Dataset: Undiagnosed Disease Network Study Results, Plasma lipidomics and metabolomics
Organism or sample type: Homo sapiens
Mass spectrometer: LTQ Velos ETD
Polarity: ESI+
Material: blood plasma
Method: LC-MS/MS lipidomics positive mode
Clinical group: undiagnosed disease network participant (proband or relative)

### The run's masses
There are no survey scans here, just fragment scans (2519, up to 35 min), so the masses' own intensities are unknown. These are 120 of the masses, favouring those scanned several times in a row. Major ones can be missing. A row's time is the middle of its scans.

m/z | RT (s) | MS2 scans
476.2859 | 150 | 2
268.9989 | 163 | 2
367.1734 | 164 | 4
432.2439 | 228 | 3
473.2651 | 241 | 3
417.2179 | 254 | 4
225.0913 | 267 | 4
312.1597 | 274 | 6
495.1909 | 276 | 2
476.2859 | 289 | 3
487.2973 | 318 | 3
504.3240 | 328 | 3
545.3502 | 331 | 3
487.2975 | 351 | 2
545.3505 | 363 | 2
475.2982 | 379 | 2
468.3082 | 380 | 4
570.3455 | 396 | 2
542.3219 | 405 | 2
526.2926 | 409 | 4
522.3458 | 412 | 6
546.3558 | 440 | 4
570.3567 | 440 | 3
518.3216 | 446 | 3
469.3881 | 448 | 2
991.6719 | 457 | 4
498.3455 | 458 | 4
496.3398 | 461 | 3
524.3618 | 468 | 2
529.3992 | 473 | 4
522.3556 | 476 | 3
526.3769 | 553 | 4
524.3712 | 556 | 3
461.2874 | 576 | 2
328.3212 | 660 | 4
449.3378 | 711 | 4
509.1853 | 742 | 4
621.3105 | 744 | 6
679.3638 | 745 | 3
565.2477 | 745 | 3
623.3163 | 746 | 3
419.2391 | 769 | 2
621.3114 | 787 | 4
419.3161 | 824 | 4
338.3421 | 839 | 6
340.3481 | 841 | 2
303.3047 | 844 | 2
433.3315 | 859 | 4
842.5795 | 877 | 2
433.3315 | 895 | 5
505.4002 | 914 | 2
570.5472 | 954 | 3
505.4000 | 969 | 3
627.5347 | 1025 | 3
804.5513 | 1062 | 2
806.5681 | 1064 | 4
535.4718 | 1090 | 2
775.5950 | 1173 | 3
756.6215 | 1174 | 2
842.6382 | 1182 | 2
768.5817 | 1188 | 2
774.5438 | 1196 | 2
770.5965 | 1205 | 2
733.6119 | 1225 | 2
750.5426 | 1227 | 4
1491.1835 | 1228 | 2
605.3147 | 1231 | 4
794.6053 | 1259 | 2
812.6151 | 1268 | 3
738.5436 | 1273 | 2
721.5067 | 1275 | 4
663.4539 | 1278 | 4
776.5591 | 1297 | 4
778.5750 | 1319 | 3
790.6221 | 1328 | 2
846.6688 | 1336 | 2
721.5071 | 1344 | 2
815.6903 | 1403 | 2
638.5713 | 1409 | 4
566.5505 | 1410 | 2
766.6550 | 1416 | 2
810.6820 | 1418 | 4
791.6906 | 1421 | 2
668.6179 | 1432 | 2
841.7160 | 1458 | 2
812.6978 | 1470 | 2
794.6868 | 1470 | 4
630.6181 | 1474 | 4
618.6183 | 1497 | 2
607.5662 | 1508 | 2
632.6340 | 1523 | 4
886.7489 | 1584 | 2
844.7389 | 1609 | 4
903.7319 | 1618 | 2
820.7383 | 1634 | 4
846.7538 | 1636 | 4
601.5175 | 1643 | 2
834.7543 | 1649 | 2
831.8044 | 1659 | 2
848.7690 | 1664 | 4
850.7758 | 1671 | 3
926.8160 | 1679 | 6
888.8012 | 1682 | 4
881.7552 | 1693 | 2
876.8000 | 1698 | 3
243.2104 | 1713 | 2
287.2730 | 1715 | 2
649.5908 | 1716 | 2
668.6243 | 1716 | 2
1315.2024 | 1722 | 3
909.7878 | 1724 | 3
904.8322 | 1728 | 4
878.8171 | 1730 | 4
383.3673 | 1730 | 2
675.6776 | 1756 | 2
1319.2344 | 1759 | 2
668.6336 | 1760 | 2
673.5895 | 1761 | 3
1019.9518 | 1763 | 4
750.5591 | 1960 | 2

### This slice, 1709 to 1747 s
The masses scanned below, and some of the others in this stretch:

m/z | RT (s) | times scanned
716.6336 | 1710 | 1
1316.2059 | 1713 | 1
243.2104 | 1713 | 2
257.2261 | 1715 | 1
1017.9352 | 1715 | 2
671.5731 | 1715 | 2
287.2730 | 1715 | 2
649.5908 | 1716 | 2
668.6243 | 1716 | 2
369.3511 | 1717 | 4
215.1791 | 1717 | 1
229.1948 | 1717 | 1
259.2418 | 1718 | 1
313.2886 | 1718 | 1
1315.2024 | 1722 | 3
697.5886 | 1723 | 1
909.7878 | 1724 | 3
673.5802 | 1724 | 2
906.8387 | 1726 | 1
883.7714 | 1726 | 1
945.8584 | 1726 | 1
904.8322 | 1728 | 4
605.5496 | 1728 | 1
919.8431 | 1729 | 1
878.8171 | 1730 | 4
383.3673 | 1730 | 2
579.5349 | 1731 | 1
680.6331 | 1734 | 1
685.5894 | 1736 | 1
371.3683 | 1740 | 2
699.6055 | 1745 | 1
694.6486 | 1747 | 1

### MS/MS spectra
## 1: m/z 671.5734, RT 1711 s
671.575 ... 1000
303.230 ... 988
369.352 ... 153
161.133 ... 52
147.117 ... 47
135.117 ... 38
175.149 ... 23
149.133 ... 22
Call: A weak lead: CE 18:2, C45H76O2, [M+Na]+. Confidence 0.58.
Peak assignments: 147.117 C11H15+; 161.133 C12H17+; 303.230 C18H32NaO2+; 369.352 C27H45+; 671.575 precursor

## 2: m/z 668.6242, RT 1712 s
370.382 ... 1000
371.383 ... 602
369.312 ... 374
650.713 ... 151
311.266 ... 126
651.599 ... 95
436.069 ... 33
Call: Tentative composition C45H80NO2+. The selected precursor is its M+2 isotope peak.

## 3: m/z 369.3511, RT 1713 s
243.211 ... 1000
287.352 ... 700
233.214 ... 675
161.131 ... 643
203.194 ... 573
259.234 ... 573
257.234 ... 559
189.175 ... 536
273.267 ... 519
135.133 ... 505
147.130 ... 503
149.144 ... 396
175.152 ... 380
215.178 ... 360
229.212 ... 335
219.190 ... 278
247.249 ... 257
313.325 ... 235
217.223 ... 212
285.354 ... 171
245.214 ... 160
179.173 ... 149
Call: Tentative composition C27H45+. Much of the strong signal is not assigned to this ion.

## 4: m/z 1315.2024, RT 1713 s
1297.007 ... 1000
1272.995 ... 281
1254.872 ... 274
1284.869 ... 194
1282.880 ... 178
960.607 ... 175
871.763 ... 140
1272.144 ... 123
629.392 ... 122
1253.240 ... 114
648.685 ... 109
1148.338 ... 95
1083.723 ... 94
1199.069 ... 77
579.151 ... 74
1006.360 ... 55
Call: Tentative composition C90H156NO4+. Another ion of the same compound would help confirm this. Much of the strong signal is not assigned to this ion.

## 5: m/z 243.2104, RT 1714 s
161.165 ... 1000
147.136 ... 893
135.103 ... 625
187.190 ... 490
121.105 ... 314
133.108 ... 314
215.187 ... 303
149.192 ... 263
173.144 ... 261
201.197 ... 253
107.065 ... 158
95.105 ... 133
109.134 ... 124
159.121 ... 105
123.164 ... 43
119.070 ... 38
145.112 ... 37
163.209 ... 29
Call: Composition C18H27+; not identified further. A better scan would help confirm this. Much of the strong signal is not assigned to this ion.

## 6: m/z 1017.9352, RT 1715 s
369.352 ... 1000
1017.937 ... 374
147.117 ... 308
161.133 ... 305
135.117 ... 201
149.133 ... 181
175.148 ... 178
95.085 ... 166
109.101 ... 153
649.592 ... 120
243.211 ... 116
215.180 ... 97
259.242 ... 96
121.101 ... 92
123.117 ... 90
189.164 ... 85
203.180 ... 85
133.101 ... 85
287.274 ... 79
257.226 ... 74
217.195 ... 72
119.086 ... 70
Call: Low-mass fragments fit 161.133 C12H17+, 149.133 C11H17+, 147.117 C11H15+, 135.117 C10H15+, 133.101 C10H13+, 123.117 C9H15+, 121.101 C9H13+, 119.086 C9H11+, 109.101 C8H13+, 95.085 C7H11+.

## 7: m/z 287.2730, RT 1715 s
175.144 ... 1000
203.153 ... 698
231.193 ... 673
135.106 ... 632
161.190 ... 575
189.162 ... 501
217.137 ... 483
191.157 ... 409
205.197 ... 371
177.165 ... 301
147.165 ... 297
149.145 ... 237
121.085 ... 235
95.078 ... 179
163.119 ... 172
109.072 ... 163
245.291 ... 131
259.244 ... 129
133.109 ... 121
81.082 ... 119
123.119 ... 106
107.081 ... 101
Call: Composition C21H35+; not identified further. A better scan would help confirm this. Much of the strong signal is not assigned to this ion.

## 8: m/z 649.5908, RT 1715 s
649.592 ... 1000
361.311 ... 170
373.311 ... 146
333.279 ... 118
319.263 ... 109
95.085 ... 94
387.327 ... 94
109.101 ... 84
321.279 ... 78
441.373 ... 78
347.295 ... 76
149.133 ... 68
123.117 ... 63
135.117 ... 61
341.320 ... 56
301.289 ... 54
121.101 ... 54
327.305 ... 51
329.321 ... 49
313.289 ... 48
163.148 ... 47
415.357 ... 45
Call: Comes out with scan 1, and the two masses fit one molecule, C45H76O2, as [M+Na]+ there and [M+H]+ here. A weak lead: CE 18:2, C45H76O2, [M+H]+. Confidence 0.51.
Peak assignments: 95.085 C7H11+; 109.101 C8H13+; 121.101 C9H13+; 123.117 C9H15+; 135.117 C10H15+; 149.133 C11H17+; 163.148 C12H19+; 301.289 C22H37+; 313.289 C23H37+; 319.263 C21H35O2+; 321.279 C21H37O2+; 327.305 C24H39+; 329.321 C24H41+; 333.279 C22H37O2+; 341.320 C25H41+; 347.295 C23H39O2+; 361.311 C24H41O2+; 373.311 C25H41O2+; 387.327 C26H43O2+; 415.357 C28H47O2+; 441.373 C30H49O2+; 649.592 precursor

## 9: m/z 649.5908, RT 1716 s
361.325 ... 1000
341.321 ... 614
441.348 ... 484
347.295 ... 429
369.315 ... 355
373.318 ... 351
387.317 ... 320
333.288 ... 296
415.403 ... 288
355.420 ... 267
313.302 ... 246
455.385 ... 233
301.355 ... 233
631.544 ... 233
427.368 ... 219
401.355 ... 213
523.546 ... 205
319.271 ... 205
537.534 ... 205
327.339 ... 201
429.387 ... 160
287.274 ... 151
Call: Appears at about the same time as scan 1, and together they fit one molecule, C45H76O2, as [M+Na]+ there and [M+H]+ here. The ion is then C45H77O2+.

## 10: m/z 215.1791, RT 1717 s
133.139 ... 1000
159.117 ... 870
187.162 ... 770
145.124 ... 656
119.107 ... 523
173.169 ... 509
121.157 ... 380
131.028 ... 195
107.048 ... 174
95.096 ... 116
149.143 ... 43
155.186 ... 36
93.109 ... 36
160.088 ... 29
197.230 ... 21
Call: Losses from the precursor: C2H2O to 173.169, C4H8 to 159.117. Low-mass fragments fit 159.117 C12H15+.

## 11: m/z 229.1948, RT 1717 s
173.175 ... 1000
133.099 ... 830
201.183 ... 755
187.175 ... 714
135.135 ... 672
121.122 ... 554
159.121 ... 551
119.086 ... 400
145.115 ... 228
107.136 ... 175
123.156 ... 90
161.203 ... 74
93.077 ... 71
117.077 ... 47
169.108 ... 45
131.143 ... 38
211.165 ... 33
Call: Tentative composition C17H25+. This spectrum alone may not be enough to confirm it. Much of the strong signal is not assigned to this ion.

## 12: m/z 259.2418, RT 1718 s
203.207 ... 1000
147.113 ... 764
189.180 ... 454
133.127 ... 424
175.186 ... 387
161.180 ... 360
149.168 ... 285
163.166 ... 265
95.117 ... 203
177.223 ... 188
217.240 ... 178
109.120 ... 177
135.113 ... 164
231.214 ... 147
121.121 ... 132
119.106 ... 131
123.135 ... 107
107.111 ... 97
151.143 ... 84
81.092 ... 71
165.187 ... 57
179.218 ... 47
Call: Composition C19H31+; not identified further. A better scan would help confirm this. Much of the strong signal is not assigned to this ion.

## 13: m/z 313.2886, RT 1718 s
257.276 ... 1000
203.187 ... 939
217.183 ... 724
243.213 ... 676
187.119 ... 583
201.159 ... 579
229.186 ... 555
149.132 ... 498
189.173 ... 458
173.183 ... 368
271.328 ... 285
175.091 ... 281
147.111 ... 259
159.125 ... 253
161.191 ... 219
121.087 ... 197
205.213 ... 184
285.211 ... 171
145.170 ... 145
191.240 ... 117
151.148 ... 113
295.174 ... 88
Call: Low-mass fragments fit 151.148 C11H19+.

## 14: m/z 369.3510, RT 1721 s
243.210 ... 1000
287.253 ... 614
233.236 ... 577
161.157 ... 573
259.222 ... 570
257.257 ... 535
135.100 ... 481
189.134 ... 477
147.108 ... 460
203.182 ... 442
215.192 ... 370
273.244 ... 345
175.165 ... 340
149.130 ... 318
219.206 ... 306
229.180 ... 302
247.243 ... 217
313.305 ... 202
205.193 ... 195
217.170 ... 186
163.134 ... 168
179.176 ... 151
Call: Tentative composition C27H45+. Much of the strong signal is not assigned to this ion.

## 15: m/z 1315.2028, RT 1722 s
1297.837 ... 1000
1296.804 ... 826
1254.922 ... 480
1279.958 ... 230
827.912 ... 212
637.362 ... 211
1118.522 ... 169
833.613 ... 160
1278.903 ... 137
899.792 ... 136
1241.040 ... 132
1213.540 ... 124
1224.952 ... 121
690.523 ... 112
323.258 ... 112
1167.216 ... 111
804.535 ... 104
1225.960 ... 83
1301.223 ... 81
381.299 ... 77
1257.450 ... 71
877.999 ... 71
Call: Tentative composition C90H156NO4+. Another ion of the same compound would help confirm this.

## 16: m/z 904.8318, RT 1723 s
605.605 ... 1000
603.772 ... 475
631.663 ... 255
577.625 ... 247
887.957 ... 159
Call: Tentative composition C57H110NO6+.

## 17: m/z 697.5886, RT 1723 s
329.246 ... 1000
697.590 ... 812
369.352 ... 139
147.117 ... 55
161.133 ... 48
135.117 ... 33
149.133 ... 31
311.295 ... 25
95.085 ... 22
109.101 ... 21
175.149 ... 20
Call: Likely formula C47H78O2 ([M+Na]+, ion C47H78NaO2+). Confidence 0.95.
Peak assignments: 147.117 C11H15+; 161.133 C12H17+; 329.246 C20H34NaO2+; 369.352 C27H45+; 697.590 precursor

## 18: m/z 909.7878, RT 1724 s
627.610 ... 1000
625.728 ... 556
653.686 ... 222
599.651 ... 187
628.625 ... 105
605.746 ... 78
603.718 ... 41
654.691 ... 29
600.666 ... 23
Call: Likely formula C57H106O6 ([M+Na]+, ion C57H106NaO6+). A better scan would help confirm this. Confidence 0.89.
Peak assignments: 599.651 C43H83+; 627.610 C43H79O2+

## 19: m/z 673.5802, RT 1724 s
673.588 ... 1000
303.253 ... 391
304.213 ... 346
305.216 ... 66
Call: Tentative composition C45H76NaO2+. The selected precursor is its M+2 isotope peak.

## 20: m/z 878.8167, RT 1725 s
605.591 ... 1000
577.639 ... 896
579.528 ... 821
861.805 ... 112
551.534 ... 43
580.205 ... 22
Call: Tentative composition C55H108NO6+. A better scan would help confirm this.

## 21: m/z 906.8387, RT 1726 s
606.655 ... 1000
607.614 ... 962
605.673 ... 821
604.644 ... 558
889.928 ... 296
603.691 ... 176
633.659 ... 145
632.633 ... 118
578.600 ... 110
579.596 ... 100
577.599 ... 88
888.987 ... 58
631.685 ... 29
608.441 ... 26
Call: Tentative composition C57H110NO6+. The selected precursor is its M+2 isotope peak.

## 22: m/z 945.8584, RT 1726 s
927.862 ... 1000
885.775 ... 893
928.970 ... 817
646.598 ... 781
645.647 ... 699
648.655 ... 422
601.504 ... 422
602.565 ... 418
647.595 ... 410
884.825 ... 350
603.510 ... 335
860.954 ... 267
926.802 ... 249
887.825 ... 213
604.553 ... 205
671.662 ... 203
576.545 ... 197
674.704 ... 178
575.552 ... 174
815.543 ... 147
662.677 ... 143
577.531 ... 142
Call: Tentative composition C59H113N2O6+. Another ion of the same compound would help confirm this.

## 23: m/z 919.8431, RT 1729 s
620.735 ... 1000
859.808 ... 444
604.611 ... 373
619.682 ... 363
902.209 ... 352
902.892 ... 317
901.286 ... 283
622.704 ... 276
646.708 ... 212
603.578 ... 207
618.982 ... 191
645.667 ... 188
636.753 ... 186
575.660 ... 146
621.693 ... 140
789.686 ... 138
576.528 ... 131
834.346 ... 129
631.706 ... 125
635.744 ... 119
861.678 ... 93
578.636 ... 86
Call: Tentative composition C57H111N2O6+. Another ion of the same compound would help confirm this.

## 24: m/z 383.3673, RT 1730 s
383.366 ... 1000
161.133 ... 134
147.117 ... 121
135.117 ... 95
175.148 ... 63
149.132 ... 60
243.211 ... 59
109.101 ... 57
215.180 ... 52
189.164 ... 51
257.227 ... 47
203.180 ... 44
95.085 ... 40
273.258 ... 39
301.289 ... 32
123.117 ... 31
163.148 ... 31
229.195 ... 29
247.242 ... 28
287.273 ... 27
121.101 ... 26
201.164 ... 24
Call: Composition C28H47+; not identified further. Confidence 1.00. Likely class: Steroids and steroid derivatives.
Peak assignments: 95.085 C7H11+; 109.101 C8H13+; 121.101 C9H13+; 123.117 C9H15+; 135.117 C10H15+; 147.117 C11H15+; 149.132 C11H17+; 161.133 C12H17+; 163.148 C12H19+; 175.148 C13H19+; 189.164 C14H21+; 201.164 C15H21+; 203.180 C15H23+; 215.180 C16H23+; 229.195 C17H25+; 243.211 C18H27+; 247.242 C18H31+; 257.227 C19H29+; 273.258 C20H33+; 287.273 C21H35+; 301.289 C22H37+; 383.366 precursor

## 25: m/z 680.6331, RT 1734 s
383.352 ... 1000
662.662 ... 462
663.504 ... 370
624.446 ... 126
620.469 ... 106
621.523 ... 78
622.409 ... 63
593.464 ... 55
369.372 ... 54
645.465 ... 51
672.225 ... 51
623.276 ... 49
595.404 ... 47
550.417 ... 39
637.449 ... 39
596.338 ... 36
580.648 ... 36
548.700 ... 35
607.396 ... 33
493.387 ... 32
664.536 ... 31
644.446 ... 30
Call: Composition C46H82NO2+; not identified further. Another ion of the same compound would help confirm this.

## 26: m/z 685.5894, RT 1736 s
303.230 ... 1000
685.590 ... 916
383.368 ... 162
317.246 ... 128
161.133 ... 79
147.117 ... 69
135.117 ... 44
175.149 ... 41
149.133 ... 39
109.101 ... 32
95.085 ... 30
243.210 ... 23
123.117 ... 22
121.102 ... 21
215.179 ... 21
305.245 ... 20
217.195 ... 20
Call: [M+Na]+ of C46H78O2; a weak lead is SE 28:1/18:2, CCCCCC=CCC=CCCCCCCCC(=O)OC1CCC2(C)C(=CCC3C2CCC2(C)C(C(C)CCC(C)C(C)C)CCC32)C1 or something close to it. Confidence 0.53.
Peak assignments: 135.117 C10H15+; 147.117 C11H15+; 161.133 C12H17+; 175.149 C13H19+; 303.230 C18H32NaO2+; 317.246 C19H34NaO2+; 383.368 C28H47+; 685.590 precursor

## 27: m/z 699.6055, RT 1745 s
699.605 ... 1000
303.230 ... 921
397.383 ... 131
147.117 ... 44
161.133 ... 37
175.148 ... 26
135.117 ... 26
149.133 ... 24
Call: [M+Na]+ of C47H80O2; probably SE 29:1/18:2, CCCCCC=CCC=CCCCCCCCC(=O)OC1CCC2(C)C(=CCC3C2CCC2(C)C(C(C)CCC(CC)C(C)C)CCC32)C1 or a near isomer. Confidence 0.79.
Peak assignments: 147.117 C11H15+; 161.133 C12H17+; 303.230 C18H32NaO2+; 397.383 C29H49+; 699.605 precursor

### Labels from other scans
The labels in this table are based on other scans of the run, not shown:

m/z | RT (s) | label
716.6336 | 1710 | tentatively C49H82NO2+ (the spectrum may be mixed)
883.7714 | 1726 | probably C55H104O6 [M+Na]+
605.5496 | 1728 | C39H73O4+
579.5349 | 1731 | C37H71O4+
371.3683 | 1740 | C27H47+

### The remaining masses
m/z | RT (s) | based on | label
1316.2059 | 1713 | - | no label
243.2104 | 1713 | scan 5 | probably C18H27+ (the spectrum may be mixed)
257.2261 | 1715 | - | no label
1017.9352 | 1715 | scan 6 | no label
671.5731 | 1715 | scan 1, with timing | probably [M+Na]+ of the molecule that gives 649.5908 (tentatively CE 18:2)
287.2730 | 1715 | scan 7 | probably C21H35+ (the spectrum may be mixed)
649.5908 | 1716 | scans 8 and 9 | tentatively CE 18:2, C45H76O2 [M+H]+
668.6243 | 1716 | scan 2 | perhaps an isotope peak of C45H80NO2+
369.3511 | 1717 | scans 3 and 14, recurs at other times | tentatively C27H45+ (the spectrum may be mixed) (perhaps background, or a peak's tail)
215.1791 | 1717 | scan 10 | no label
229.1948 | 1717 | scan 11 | tentatively C17H25+ (the spectrum may be mixed)
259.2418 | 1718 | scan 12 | probably C19H31+ (the spectrum may be mixed)
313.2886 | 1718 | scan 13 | no label
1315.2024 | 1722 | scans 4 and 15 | tentatively C90H156NO4+ (the spectrum may be mixed)
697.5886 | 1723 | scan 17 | probably C47H78O2 [M+Na]+
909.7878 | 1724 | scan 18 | probably C57H106O6 [M+Na]+
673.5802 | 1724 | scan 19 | perhaps an isotope peak of C45H76NaO2+
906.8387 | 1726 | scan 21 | perhaps an isotope peak of C57H110NO6+
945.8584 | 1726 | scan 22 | tentatively C59H113N2O6+
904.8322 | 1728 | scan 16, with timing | probably [M+NH4]+ of the molecule that gives 909.7878 (C57H106O6)
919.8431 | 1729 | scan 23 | tentatively C57H111N2O6+
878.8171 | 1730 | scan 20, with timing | probably [M+NH4]+ of the molecule that gives 883.7714 (C55H104O6)
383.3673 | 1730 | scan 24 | C28H47+
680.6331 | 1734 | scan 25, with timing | probably [M+NH4]+ of the molecule that gives 685.5894 (tentatively SE 28:1/18:2 or an isomer)
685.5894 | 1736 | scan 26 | tentatively SE 28:1/18:2 or an isomer, C46H78O2 [M+Na]+
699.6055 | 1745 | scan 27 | likely SE 29:1/18:2 or an isomer, C47H80O2 [M+Na]+
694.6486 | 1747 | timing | probably [M+NH4]+ of the molecule that gives 699.6055 (likely SE 29:1/18:2 or an isomer)

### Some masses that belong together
- At 1716 s, 2 masses probably come from one molecule, tentatively CE 18:2 (C45H76O2): 649.5908 [M+H]+ and 671.5731 [M+Na]+.
- At 1724 s, 2 masses probably come from one molecule, C57H106O6: 909.7878 [M+Na]+ and 904.8322 [M+NH4]+.
- At 1726 s, 2 masses probably come from one molecule, C55H104O6: 883.7714 [M+Na]+ and 878.8171 [M+NH4]+.
- At 1736 s, 2 masses probably come from one molecule, tentatively SE 28:1/18:2 or an isomer (C46H78O2): 685.5894 [M+Na]+ and 680.6331 [M+NH4]+.
- At 1745 s, 2 masses probably come from one molecule, likely SE 29:1/18:2 or an isomer (C47H80O2): 699.6055 [M+Na]+ and 694.6486 [M+NH4]+.